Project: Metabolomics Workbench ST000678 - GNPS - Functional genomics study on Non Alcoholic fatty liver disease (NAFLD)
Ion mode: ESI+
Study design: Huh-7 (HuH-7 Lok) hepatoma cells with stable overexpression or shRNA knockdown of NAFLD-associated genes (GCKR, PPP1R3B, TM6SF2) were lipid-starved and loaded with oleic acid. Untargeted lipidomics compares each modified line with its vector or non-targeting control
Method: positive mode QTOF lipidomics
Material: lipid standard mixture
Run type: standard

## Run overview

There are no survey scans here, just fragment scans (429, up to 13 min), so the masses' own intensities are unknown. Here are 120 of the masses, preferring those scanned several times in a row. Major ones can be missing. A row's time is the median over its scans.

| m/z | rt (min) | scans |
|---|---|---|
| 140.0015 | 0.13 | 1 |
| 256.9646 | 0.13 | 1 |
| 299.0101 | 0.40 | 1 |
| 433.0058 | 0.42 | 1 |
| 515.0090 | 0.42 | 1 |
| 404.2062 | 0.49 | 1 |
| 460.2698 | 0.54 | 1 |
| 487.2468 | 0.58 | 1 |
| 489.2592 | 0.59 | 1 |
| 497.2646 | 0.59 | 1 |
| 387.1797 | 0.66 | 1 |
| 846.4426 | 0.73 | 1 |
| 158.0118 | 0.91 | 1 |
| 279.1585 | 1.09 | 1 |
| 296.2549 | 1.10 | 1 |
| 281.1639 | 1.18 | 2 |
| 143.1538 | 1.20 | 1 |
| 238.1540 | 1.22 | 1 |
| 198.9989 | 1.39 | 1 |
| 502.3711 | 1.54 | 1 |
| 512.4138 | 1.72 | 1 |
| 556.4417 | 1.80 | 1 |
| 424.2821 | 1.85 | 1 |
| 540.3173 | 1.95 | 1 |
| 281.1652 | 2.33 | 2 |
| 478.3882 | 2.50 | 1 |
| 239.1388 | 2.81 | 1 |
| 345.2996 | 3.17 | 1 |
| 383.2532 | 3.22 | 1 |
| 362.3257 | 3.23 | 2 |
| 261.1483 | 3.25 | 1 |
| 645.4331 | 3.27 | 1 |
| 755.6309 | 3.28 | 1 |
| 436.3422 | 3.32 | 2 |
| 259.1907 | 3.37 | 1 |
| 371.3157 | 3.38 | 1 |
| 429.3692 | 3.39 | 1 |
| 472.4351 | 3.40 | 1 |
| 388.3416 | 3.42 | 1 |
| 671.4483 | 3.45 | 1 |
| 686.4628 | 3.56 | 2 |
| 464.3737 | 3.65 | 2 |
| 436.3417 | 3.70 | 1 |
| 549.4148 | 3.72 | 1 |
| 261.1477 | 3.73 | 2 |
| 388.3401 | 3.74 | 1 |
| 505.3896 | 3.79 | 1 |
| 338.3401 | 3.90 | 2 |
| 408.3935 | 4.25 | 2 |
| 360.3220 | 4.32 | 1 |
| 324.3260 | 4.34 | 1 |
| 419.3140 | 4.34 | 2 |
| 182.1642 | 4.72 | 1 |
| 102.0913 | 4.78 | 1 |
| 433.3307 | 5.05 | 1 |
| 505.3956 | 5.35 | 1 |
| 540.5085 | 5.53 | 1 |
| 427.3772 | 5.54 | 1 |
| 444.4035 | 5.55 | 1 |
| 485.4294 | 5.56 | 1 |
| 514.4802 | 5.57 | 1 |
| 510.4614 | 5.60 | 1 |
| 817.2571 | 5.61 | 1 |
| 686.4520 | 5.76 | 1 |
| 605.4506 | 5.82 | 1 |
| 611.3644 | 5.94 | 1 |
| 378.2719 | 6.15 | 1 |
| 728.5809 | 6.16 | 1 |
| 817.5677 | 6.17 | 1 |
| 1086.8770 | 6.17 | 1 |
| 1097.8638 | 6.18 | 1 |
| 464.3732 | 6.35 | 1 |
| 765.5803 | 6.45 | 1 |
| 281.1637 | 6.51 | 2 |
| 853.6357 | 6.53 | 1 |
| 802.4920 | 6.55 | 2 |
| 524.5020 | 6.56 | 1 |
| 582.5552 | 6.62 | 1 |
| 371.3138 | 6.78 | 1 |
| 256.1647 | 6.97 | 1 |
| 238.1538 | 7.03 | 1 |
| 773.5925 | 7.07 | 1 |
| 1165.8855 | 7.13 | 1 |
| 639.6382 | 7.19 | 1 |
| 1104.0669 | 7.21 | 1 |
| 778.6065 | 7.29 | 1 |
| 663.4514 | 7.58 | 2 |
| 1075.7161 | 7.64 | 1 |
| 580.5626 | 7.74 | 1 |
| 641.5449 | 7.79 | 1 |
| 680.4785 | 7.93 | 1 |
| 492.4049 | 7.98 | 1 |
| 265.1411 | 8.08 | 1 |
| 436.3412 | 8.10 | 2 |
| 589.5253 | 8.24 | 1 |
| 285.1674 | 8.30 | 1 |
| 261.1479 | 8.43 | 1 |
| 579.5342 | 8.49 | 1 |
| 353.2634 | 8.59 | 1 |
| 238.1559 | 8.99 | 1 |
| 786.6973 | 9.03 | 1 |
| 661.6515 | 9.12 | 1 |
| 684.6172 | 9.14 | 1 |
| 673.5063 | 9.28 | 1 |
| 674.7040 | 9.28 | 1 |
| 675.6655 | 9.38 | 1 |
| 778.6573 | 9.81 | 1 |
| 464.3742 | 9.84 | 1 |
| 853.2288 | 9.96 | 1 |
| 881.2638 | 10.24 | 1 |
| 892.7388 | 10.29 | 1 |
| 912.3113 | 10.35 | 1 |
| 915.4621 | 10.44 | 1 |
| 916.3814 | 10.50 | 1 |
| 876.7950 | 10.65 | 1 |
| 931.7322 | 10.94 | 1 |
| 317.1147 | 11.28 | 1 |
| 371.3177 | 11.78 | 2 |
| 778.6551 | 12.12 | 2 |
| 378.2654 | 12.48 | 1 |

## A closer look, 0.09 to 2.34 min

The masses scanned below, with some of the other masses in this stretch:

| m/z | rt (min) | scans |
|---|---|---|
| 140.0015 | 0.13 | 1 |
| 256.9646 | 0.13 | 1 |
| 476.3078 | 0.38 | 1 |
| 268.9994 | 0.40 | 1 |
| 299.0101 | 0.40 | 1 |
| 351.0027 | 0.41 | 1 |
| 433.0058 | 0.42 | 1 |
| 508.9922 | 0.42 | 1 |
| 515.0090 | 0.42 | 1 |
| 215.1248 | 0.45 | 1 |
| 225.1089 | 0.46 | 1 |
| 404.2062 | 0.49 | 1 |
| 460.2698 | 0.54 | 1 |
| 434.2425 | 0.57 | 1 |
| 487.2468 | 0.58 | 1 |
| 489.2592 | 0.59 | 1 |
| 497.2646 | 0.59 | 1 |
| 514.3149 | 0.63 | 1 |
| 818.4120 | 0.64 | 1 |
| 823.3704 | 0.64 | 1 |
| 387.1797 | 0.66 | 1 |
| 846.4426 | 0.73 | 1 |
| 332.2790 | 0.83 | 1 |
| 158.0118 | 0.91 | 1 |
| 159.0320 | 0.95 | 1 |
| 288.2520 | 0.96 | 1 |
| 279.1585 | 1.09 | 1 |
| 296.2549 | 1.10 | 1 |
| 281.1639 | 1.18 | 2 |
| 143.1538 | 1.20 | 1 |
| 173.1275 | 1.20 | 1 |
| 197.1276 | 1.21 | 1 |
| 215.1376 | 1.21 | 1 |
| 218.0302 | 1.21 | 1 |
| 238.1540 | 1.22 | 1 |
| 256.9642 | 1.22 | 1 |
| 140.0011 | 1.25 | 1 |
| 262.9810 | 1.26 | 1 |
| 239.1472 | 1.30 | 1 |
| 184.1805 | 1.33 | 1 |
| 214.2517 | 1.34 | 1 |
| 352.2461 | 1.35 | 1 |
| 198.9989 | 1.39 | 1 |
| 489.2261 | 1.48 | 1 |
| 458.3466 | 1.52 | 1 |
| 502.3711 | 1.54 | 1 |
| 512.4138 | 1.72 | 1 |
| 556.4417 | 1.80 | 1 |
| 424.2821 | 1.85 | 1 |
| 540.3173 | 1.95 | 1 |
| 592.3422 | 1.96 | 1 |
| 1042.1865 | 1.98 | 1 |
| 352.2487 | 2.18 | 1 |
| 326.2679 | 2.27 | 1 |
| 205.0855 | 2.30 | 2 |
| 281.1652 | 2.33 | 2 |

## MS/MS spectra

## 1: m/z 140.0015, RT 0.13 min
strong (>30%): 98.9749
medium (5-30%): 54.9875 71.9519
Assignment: Reads as inorganic or metal-containing ion.

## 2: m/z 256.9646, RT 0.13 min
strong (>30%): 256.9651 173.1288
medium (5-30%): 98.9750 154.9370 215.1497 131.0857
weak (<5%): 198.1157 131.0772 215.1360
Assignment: Reads as inorganic or metal-containing ion.

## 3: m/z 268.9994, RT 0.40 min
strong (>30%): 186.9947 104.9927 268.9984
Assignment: Likely salt cluster ion: C6H9O6Na4+.

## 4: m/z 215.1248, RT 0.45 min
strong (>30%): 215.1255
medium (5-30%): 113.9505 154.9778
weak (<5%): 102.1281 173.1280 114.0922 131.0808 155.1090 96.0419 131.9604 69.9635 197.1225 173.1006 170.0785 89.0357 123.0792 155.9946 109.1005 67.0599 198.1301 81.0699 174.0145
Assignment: No formula scored well. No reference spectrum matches.

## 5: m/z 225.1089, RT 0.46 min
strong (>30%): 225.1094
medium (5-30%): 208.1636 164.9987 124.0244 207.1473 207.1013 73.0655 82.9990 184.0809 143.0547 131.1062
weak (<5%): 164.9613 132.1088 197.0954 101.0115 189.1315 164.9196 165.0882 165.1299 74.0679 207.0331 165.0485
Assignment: Neutral losses: HCl to 189.1315, C2H4O2 to 165.0882. Fragments with one fitting formula: 73.0655 C4H9O+. No formula scored well. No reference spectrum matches.

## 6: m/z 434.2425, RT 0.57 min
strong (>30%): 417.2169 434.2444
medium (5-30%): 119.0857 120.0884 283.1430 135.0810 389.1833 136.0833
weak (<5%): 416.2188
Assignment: Neutral losses: NH3 to 417.2169. Formula candidates: C26H32N3O3+, score 0.75. Top candidate: [M+H]+ of C26H31N3O3. If C26H32N3O3+: fragment formulas: 417.2169 C26H29N2O3+, 389.1833 C24H25N2O3+, 283.1430 C17H19N2O2+, 135.0810 C9H11O+, 119.0857 C9H11+. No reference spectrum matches.

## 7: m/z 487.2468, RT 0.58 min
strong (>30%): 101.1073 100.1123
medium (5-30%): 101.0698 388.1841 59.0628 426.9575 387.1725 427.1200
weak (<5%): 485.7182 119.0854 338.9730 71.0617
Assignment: Fragments with one fitting formula: 101.1073 C5H13N2+, 101.0698 C4H9N2O+, 100.1123 C6H14N+. No formula scored well. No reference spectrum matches.

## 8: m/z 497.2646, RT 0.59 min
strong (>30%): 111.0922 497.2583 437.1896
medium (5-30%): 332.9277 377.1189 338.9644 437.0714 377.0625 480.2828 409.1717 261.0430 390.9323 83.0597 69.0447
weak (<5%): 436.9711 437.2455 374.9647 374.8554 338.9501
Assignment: Fragments with one fitting formula: 111.0922 C6H11N2+, 69.0447 C3H5N2+. No formula scored well. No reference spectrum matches.

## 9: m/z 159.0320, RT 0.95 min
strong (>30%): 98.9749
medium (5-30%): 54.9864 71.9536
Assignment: Reads as inorganic or metal-containing ion.

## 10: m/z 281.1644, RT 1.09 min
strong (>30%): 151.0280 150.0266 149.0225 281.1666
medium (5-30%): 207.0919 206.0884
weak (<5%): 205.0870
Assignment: Tentative composition C16H23O4+. What was isolated is the M+2 isotope of that ion.

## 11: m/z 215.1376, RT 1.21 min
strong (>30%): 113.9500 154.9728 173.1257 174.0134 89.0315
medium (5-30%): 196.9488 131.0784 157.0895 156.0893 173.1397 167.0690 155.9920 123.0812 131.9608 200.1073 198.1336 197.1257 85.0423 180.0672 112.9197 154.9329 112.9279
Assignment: Neutral losses: H2O to 197.1257, C2H2O to 173.1257. No formula scored well. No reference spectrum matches.

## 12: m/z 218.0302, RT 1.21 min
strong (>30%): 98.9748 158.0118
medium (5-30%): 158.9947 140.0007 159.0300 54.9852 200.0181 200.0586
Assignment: Likely calcium adduct ion: CaC6H12NO5+.

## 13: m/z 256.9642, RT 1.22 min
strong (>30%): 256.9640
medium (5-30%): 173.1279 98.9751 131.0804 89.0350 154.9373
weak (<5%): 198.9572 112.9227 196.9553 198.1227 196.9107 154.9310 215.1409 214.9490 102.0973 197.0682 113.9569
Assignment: Reads as inorganic or metal-containing ion.

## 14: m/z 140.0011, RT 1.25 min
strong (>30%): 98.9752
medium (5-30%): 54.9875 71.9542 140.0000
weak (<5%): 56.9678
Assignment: Reads as inorganic or metal-containing ion.

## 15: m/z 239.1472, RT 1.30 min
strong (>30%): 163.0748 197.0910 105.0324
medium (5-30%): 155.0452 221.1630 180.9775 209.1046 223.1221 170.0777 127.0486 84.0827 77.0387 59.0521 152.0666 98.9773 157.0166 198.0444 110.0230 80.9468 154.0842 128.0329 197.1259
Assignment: Fragments with one fitting formula: 77.0387 C6H5+. No formula scored well. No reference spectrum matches.

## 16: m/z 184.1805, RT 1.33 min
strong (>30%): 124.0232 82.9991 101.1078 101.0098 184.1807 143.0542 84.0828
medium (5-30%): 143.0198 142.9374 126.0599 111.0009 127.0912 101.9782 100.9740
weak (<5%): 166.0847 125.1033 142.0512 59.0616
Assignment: Tentative composition C10H22N3+. Another ion of the same compound would help confirm this. Some main peaks are unassigned, so the spectrum may be mixed.

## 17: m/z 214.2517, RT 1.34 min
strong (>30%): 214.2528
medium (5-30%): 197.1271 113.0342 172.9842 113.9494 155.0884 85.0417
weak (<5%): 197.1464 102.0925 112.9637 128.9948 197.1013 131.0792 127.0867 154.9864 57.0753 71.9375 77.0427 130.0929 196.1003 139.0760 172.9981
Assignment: Tentative composition C14H32N+. The call may need more than this one scan.

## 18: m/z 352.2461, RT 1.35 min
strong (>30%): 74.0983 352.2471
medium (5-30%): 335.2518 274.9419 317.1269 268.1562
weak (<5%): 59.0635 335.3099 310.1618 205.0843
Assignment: Ion formula C20H34NO4+; adduct and structure open. A better scan would help confirm this. Some main peaks are unassigned, so the spectrum may be mixed.

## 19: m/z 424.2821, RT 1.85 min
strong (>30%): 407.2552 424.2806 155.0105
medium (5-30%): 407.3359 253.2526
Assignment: Neutral losses: NH3 to 407.2552. Formula candidates: C20H43NO6P+, score 0.79. If C20H43NO6P+: peaks explained: 407.2552 C20H40O6P+, 253.2526 C17H33O+, 155.0105 C3H8O5P+. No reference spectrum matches.

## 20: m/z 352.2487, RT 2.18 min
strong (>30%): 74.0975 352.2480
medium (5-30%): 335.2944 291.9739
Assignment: Tentative composition C20H34NO4+. A better scan would help confirm this.
Peak assignments:
- m/z 352.2480 precursor
- m/z 74.0975 C4H12N+

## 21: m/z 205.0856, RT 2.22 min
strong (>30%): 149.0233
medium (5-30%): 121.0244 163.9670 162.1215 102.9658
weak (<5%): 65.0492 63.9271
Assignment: [M+H-H2O]+ of C12H14O4; probably Monobutyl phthalate, CCCCOC(=O)c1ccccc1C(=O)O or a near isomer. Class: Benzene and substituted derivatives.
Peak assignments:
- m/z 149.0233 C8H5O3+ loss of C4H8
Candidates for C12H14O4 [M+H-H2O]+, with the chance of each:
- Monobutyl phthalate, CCCCOC(=O)c1ccccc1C(=O)O 38%
- not listed 62%

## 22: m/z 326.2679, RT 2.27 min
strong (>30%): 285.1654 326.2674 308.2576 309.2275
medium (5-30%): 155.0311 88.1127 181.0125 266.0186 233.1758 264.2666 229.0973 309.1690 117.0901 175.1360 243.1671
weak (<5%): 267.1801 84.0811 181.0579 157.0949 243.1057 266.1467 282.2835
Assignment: Neutral losses: H2O to 308.2576. Fragments with one fitting formula: 88.1127 C5H14N+. No formula scored well. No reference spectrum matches.

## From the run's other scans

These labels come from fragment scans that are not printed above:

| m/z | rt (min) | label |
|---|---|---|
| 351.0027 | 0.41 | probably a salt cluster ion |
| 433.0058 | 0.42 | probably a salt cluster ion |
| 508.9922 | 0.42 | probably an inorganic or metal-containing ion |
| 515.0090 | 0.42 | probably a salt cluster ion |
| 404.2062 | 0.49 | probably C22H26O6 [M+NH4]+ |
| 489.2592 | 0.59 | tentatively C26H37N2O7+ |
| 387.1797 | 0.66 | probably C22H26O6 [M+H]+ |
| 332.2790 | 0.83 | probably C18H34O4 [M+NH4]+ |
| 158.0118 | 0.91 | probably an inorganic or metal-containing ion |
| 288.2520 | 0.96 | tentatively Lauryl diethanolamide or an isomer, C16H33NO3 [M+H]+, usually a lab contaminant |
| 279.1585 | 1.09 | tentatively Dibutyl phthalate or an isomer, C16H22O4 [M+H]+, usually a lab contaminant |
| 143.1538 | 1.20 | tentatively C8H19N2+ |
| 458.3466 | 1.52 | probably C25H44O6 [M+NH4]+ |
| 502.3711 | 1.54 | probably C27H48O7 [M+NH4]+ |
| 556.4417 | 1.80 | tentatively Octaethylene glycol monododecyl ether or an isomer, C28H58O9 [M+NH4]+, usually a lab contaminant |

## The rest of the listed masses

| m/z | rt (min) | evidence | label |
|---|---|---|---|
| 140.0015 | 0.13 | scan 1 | probably an inorganic or metal-containing ion |
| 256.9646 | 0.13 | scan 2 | probably an inorganic or metal-containing ion |
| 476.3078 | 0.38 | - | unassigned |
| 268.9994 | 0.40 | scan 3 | probably a salt cluster ion |
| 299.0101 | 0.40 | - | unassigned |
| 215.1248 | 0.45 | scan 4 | unassigned |
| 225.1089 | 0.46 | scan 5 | unassigned |
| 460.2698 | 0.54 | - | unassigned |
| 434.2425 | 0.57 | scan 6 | unassigned |
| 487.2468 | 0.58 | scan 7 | unassigned |
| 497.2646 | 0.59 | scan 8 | unassigned |
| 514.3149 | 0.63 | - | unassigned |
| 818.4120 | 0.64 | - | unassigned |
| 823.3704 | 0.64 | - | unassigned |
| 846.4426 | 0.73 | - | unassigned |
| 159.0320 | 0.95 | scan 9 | probably an inorganic or metal-containing ion |
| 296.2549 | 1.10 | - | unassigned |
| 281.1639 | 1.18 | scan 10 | perhaps an isotope peak of C16H23O4+ |
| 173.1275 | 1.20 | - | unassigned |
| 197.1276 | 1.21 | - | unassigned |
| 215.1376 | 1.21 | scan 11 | unassigned |
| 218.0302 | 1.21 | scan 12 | probably a calcium adduct ion |
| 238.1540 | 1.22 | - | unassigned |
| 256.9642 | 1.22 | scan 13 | probably an inorganic or metal-containing ion |
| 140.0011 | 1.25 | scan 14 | probably an inorganic or metal-containing ion |
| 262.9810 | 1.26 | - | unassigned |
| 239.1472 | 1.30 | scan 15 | unassigned |
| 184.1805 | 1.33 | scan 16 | tentatively C10H22N3+ (the spectrum may be mixed) |
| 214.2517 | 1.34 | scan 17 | tentatively C14H32N+ |
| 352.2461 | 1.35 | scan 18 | probably C20H34NO4+ (the spectrum may be mixed) |
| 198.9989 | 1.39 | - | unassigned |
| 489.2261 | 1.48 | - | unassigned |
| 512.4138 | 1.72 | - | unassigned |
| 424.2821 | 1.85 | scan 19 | unassigned |
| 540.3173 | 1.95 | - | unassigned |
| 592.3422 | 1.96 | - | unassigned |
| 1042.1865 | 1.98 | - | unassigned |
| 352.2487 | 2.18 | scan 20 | tentatively C20H34NO4+ |
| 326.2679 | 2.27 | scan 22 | unassigned |
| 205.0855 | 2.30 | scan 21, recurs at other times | likely Monobutyl phthalate or an isomer, C12H14O4 [M+H-H2O]+, usually a lab contaminant (perhaps background, or a peak's tail) |
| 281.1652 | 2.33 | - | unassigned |